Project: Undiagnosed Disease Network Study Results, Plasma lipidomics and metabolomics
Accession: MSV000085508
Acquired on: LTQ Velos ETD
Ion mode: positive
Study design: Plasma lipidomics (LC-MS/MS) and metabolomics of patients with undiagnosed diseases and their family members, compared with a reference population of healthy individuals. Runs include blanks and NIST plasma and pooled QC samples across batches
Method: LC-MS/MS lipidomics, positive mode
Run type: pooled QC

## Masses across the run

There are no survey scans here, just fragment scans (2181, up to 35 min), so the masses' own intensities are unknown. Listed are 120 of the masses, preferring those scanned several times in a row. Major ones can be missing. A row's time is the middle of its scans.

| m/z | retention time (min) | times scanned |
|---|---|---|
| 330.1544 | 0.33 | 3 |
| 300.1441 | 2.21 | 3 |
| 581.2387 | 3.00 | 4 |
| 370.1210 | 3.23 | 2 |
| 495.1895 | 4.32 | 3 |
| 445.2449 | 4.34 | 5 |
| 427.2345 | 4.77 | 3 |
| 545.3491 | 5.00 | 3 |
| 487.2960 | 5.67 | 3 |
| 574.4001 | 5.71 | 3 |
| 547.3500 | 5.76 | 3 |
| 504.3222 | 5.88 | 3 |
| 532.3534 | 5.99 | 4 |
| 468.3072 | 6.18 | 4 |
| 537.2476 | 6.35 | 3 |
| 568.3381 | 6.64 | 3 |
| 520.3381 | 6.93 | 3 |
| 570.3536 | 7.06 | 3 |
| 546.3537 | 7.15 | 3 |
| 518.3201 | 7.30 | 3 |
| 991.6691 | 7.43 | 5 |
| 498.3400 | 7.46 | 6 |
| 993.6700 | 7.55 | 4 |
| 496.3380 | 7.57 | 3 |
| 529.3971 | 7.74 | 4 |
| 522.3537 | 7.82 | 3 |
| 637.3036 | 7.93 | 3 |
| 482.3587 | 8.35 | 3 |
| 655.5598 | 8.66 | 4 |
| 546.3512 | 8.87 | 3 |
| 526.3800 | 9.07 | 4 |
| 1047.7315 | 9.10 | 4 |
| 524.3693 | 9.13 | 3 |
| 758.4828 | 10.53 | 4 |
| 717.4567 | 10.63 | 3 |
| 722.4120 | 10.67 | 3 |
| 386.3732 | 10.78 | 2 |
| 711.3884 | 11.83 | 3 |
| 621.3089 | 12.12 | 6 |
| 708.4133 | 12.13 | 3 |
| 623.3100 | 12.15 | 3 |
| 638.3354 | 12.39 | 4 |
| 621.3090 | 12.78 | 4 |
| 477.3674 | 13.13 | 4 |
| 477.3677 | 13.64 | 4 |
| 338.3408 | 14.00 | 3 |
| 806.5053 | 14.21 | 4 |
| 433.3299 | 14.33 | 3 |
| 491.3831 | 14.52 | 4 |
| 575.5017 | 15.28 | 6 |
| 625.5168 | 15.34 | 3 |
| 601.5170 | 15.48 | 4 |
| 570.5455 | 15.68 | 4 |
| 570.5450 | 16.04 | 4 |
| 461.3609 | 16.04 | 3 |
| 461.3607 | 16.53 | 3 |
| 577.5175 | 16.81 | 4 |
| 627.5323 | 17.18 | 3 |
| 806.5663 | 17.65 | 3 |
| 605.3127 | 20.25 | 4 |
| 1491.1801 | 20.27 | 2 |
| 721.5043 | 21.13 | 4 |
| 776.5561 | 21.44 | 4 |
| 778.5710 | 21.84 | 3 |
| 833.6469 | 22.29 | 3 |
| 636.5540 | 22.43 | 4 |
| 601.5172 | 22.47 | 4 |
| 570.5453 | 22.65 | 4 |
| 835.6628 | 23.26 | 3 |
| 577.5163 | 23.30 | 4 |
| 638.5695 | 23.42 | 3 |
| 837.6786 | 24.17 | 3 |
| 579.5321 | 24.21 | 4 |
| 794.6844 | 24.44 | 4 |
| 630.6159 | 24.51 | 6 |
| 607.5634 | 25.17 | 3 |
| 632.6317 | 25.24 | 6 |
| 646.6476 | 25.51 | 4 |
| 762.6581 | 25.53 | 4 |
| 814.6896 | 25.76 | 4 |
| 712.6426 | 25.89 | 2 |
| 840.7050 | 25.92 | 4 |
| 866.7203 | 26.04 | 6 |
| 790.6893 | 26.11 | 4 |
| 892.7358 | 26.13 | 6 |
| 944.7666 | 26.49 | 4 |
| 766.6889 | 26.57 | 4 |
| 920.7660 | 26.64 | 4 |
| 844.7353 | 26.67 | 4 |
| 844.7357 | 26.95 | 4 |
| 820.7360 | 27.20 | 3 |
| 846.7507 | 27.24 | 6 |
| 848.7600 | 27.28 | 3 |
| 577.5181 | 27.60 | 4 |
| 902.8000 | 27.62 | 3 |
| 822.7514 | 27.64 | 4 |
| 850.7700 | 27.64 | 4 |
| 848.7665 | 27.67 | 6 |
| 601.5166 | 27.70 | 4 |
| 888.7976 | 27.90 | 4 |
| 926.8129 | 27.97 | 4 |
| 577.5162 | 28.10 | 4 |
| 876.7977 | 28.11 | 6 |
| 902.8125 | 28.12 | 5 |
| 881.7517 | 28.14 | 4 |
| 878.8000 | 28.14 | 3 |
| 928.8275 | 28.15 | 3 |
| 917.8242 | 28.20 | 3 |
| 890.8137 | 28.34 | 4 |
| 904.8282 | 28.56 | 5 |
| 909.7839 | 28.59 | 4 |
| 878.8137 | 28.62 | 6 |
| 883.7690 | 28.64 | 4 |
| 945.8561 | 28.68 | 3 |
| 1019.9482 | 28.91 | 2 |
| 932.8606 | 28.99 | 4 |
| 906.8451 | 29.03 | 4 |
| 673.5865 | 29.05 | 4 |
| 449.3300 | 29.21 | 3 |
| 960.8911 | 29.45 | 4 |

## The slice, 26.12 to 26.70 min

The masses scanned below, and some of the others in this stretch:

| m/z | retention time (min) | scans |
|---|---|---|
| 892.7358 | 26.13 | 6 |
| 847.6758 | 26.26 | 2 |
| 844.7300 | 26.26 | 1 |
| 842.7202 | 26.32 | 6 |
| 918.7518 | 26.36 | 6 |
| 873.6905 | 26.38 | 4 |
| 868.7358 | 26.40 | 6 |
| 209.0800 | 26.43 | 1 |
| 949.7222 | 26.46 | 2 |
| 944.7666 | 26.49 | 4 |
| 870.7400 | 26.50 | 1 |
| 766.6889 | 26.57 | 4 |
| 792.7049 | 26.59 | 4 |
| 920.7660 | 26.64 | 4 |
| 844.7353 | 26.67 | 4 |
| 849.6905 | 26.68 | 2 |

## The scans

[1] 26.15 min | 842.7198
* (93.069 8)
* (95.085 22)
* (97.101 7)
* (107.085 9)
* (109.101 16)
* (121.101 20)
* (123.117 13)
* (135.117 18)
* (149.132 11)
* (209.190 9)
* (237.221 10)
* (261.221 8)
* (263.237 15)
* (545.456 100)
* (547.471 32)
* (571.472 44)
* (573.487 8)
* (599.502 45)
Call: triacylglycerol; TG 50:5; C53H92O6; [M+NH4]+.
Assigned peaks:
m/z 599.502 C39H67O4+
m/z 573.487 C37H65O4+
m/z 571.472 C37H63O4+
m/z 547.471 C35H63O4+
m/z 545.456 C35H61O4+
m/z 263.237 C18H31O+
m/z 261.221 C18H29O+
m/z 237.221 C16H29O+
m/z 209.190 C14H25O+
m/z 149.132 C11H17+
m/z 135.117 C10H15+
m/z 123.117 C9H15+
m/z 121.101 C9H13+
m/z 109.101 C8H13+
m/z 107.085 C8H11+
m/z 97.101 C7H13+
m/z 95.085 C7H11+
m/z 93.069 C7H9+

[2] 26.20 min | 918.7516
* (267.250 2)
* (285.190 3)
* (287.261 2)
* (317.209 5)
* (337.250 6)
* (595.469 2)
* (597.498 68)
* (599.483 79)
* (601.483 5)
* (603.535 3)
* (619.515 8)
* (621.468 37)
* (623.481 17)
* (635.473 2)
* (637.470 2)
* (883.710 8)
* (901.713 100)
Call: Tentative composition C59H100NO6+. A better scan would help confirm this.

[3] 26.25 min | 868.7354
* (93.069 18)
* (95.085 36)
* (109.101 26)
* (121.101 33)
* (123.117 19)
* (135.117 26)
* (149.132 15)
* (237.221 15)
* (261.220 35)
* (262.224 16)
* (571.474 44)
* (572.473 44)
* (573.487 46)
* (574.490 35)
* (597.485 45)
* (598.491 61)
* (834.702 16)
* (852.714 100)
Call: [M+NH4]+ of TG 52:6, C55H94O6 (rule-based lipid annotation).
Assigned peaks:
m/z 597.485 C39H65O4+
m/z 573.487 C37H65O4+
m/z 261.220 C18H29O+
m/z 237.221 C16H29O+
m/z 149.132 C11H17+
m/z 135.117 C10H15+
m/z 123.117 C9H15+
m/z 121.101 C9H13+
m/z 109.101 C8H13+
m/z 95.085 C7H11+
m/z 93.069 C7H9+

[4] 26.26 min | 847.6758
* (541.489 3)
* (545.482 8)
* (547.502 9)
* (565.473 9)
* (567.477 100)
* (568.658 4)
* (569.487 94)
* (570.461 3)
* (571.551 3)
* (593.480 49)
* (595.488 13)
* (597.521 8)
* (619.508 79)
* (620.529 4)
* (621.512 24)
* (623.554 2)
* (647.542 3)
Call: Elutes with scan 1, and the two masses fit one molecule, C53H92O6, as [M+NH4]+ there and [M+Na]+ here. That would make the ion C53H92NaO6+.
Assigned peaks:
m/z 619.508 C42H67O3+
m/z 595.488 C34H68NaO6+
m/z 569.487 C36H66NaO3+
m/z 567.477 C38H63O3+

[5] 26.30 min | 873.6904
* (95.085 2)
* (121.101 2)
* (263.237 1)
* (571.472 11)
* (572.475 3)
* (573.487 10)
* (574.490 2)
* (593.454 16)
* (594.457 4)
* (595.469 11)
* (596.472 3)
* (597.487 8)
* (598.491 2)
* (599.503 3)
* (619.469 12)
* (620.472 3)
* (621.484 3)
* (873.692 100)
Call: Appears at about the same time as scan 3, and together they fit one molecule, C55H94O6, as [M+NH4]+ there and [M+Na]+ here. So this ion is probably C55H94NaO6+.
Assigned peaks:
m/z 873.692 precursor
m/z 599.503 C39H67O4+
m/z 597.487 C39H65O4+
m/z 573.487 C37H65O4+
m/z 571.472 C37H63O4+
m/z 263.237 C18H31O+
m/z 121.101 C9H13+
m/z 95.085 C7H11+

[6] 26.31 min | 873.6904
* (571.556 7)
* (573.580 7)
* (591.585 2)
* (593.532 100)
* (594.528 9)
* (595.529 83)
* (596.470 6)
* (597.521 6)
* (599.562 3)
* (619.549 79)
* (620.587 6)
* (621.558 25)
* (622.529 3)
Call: Elutes with scan 3, and the two masses fit one molecule, C55H94O6, as [M+NH4]+ there and [M+Na]+ here. The ion is then C55H94NaO6+.

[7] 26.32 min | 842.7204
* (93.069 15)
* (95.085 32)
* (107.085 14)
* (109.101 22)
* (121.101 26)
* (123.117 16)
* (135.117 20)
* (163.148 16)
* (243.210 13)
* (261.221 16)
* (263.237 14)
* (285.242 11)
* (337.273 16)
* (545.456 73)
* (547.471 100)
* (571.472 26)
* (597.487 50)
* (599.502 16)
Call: [M+NH4]+ of TG 50:5, C53H92O6 (rule-based lipid annotation).
Assigned peaks:
m/z 599.502 C39H67O4+
m/z 597.487 C39H65O4+
m/z 571.472 C37H63O4+
m/z 547.471 C35H63O4+
m/z 545.456 C35H61O4+
m/z 337.273 C21H37O3+
m/z 285.242 C17H33O3+
m/z 263.237 C18H31O+
m/z 261.221 C18H29O+
m/z 243.210 C18H27+
m/z 163.148 C12H19+
m/z 135.117 C10H15+
m/z 123.117 C9H15+
m/z 121.101 C9H13+
m/z 109.101 C8H13+
m/z 107.085 C8H11+
m/z 95.085 C7H11+
m/z 93.069 C7H9+

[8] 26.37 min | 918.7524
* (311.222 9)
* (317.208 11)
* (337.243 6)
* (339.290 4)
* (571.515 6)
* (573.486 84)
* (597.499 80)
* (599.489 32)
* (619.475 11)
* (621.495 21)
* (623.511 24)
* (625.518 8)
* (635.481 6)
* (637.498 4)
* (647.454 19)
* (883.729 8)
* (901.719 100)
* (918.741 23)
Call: The ion is C59H100NO6+.

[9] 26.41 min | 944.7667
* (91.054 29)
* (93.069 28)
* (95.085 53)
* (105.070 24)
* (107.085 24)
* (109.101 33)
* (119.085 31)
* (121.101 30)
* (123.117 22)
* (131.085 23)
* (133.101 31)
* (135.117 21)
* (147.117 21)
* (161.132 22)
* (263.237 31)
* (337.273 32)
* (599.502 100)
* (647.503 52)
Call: [M+NH4]+ of TG 58:10, C61H98O6 (rule-based lipid annotation).
Assigned peaks:
m/z 647.503 C43H67O4+
m/z 599.502 C39H67O4+
m/z 337.273 C21H37O3+
m/z 263.237 C18H31O+
m/z 161.132 C12H17+
m/z 147.117 C11H15+
m/z 135.117 C10H15+
m/z 133.101 C10H13+
m/z 131.085 C10H11+
m/z 123.117 C9H15+
m/z 121.101 C9H13+
m/z 119.085 C9H11+
m/z 109.101 C8H13+
m/z 107.085 C8H11+
m/z 105.070 C8H9+
m/z 95.085 C7H11+
m/z 93.069 C7H9+
m/z 91.054 C7H7+

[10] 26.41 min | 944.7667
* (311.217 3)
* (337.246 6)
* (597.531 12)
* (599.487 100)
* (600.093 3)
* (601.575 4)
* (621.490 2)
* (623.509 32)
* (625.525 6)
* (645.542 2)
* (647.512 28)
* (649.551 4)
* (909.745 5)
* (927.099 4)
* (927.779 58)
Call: Tentative composition C61H102NO6+. A better scan would help confirm this.
Assigned peaks:
m/z 647.512 C39H69NO6+•
m/z 623.509 C37H69NO6+•
m/z 601.575 C37H77O5+
m/z 599.487 C38H65NO4+•

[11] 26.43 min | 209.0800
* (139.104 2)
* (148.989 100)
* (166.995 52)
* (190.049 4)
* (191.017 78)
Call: Tentative composition C11H13O4+. A better scan would help confirm this. Much of the strong signal is not assigned to this ion.

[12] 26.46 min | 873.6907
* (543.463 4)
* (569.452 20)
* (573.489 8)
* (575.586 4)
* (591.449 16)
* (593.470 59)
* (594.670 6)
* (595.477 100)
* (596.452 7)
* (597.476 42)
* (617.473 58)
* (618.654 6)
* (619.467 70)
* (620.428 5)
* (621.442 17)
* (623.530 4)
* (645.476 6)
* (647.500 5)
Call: This mass peaks at the same time as that of scan 3, and together they fit one molecule, C55H94O6, as [M+NH4]+ there and [M+Na]+ here. The ion is then C55H94NaO6+.

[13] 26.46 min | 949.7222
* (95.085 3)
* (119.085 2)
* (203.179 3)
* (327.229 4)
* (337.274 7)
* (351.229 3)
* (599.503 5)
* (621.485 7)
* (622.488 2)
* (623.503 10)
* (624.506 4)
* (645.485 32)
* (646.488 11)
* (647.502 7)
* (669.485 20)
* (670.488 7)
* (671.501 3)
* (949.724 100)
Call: Appears at about the same time as scan 9, and together they fit one molecule, C61H98O6, as [M+NH4]+ there and [M+Na]+ here. So this ion is probably C61H98NaO6+.
Assigned peaks:
m/z 949.724 precursor
m/z 623.503 C41H67O4+
m/z 599.503 C39H67O4+
m/z 351.229 C22H32NaO2+
m/z 337.274 C21H37O3+
m/z 327.229 C20H32NaO2+
m/z 203.179 C15H23+
m/z 119.085 C9H11+
m/z 95.085 C7H11+

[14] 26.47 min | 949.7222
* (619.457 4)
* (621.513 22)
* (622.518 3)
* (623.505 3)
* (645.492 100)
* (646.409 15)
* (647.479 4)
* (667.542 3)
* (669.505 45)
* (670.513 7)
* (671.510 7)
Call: Appears at about the same time as scan 9, and the two masses fit one molecule, C61H98O6, as [M+NH4]+ there and [M+Na]+ here. That would make the ion C61H98NaO6+.

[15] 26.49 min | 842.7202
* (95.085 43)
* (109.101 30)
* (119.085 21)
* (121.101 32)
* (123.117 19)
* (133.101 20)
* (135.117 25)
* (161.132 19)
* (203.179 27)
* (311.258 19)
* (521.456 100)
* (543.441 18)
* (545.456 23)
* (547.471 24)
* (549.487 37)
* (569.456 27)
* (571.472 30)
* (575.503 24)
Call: Level 3: TG 50:5 | C53H92O6 | [M+NH4]+.
Assigned peaks:
m/z 575.503 C37H67O4+
m/z 571.472 C37H63O4+
m/z 569.456 C37H61O4+
m/z 549.487 C35H65O4+
m/z 547.471 C35H63O4+
m/z 545.456 C35H61O4+
m/z 543.441 C35H59O4+
m/z 521.456 C33H61O4+
m/z 311.258 C19H35O3+
m/z 203.179 C15H23+
m/z 161.132 C12H17+
m/z 135.117 C10H15+
m/z 133.101 C10H13+
m/z 123.117 C9H15+
m/z 121.101 C9H13+
m/z 119.085 C9H11+
m/z 109.101 C8H13+
m/z 95.085 C7H11+

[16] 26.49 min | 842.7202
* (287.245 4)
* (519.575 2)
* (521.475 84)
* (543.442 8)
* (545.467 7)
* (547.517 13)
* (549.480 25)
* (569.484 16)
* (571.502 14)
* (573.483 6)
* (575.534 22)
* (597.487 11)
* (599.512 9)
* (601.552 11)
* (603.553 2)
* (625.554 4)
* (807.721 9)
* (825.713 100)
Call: Tentative composition C53H96NO6+.

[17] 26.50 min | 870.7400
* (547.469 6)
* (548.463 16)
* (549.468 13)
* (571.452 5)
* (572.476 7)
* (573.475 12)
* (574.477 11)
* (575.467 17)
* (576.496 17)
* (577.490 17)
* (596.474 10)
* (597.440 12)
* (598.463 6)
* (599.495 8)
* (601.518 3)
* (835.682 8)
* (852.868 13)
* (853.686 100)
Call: Tentative composition C55H98NO6+. What was isolated is the M+2 isotope of that ion.

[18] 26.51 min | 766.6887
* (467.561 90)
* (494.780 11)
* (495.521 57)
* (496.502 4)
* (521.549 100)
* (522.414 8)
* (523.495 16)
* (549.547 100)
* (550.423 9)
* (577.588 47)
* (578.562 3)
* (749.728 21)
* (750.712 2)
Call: The ion is C47H92NO6+. A better scan would help confirm this.

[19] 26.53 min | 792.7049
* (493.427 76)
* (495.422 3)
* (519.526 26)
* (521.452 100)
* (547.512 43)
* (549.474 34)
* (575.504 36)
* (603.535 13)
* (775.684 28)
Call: The ion is C49H94NO6+.

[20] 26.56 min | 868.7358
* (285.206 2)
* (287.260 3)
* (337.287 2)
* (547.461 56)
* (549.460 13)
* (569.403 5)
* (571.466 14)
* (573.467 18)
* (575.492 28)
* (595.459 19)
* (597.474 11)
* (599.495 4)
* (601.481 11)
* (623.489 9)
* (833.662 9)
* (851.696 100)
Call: The ion is C55H98NO6+.

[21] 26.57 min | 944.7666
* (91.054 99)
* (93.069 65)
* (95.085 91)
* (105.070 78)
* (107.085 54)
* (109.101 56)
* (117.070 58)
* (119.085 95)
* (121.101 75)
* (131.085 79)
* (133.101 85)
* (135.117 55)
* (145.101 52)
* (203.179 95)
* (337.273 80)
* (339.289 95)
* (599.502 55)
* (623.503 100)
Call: Level 3: TG 58:10 | C61H98O6 | [M+NH4]+.
Assigned peaks:
m/z 623.503 C41H67O4+
m/z 599.502 C39H67O4+
m/z 339.289 C21H39O3+
m/z 337.273 C21H37O3+
m/z 203.179 C15H23+
m/z 145.101 C11H13+
m/z 135.117 C10H15+
m/z 133.101 C10H13+
m/z 131.085 C10H11+
m/z 121.101 C9H13+
m/z 119.085 C9H11+
m/z 117.070 C9H9+
m/z 109.101 C8H13+
m/z 107.085 C8H11+
m/z 105.070 C8H9+
m/z 95.085 C7H11+
m/z 93.069 C7H9+
m/z 91.054 C7H7+

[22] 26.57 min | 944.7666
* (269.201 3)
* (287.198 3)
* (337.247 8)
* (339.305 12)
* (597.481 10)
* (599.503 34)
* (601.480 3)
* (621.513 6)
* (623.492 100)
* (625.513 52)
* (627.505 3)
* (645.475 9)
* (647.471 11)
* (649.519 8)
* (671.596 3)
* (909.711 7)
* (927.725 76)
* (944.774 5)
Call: The ion is C61H102NO6+.

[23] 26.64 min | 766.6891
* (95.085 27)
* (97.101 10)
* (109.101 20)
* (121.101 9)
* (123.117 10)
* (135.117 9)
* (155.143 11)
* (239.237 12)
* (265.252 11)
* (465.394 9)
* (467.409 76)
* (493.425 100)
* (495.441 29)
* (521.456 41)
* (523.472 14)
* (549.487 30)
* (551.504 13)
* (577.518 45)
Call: triacylglycerol; TG 44:1; C47H88O6; [M+NH4]+.
Assigned peaks:
m/z 577.518 C37H69O4+
m/z 551.504 C35H67O4+
m/z 549.487 C35H65O4+
m/z 523.472 C33H63O4+
m/z 521.456 C33H61O4+
m/z 495.441 C31H59O4+
m/z 493.425 C31H57O4+
m/z 467.409 C29H55O4+
m/z 465.394 C29H53O4+
m/z 265.252 C18H33O+
m/z 239.237 C16H31O+
m/z 155.143 C10H19O+
m/z 135.117 C10H15+
m/z 123.117 C9H15+
m/z 121.101 C9H13+
m/z 109.101 C8H13+
m/z 97.101 C7H13+
m/z 95.085 C7H11+

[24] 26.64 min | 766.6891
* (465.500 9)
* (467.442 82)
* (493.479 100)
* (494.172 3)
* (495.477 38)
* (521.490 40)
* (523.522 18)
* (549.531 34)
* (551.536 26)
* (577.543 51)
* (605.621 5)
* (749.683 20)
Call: The ion is C47H92NO6+. A better scan would help confirm this.

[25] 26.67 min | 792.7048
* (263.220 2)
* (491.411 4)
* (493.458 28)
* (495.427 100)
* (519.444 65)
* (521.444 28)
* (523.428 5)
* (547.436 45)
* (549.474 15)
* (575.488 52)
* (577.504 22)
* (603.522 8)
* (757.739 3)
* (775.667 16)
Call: The ion is C49H94NO6+.
Assigned peaks:
m/z 577.504 C36H67NO4+•
m/z 575.488 C36H65NO4+•
m/z 549.474 C34H63NO4+•
m/z 521.444 C32H59NO4+•

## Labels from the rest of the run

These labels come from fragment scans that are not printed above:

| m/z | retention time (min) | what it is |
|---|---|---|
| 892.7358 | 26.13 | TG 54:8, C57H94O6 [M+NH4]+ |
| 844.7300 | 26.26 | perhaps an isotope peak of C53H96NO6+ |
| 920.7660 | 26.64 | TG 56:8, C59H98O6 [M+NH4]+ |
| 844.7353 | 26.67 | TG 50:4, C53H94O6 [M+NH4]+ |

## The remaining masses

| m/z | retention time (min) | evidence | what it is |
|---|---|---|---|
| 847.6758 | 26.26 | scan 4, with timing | probably [M+Na]+ of the molecule that gives 842.7202 (TG 50:5) |
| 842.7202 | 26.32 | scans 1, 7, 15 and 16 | TG 50:5, C53H92O6 [M+NH4]+ |
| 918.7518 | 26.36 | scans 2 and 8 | tentatively C59H100NO6+ |
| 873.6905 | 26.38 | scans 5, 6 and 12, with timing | probably [M+Na]+ of the molecule that gives 868.7358 (TG 52:6) |
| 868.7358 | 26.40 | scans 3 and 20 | TG 52:6, C55H94O6 [M+NH4]+ |
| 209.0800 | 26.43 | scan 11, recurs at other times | tentatively C11H13O4+ (the spectrum may be mixed) (perhaps background, or a peak's tail) |
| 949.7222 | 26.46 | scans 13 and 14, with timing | probably [M+Na]+ of the molecule that gives 944.7666 (TG 58:10) |
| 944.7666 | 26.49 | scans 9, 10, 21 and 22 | TG 58:10, C61H98O6 [M+NH4]+ |
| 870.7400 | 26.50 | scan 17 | perhaps an isotope peak of C55H98NO6+ |
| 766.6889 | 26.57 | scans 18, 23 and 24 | TG 44:1, C47H88O6 [M+NH4]+ |
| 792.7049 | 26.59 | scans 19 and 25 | probably C49H94NO6+ |
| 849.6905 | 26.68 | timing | probably [M+Na]+ of the molecule that gives 844.7353 (TG 50:4) |

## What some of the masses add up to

- At 26.32 min, 2 masses probably come from one molecule, TG 50:5 (C53H92O6): 842.7202 [M+NH4]+ and 847.6758 [M+Na]+.
- At 26.40 min, 2 masses probably come from one molecule, TG 52:6 (C55H94O6): 868.7358 [M+NH4]+ and 873.6905 [M+Na]+.
- At 26.49 min, 2 masses probably come from one molecule, TG 58:10 (C61H98O6): 944.7666 [M+NH4]+ and 949.7222 [M+Na]+.
- At 26.67 min, 2 masses probably come from one molecule, TG 50:4 (C53H94O6): 844.7353 [M+NH4]+ and 849.6905 [M+Na]+.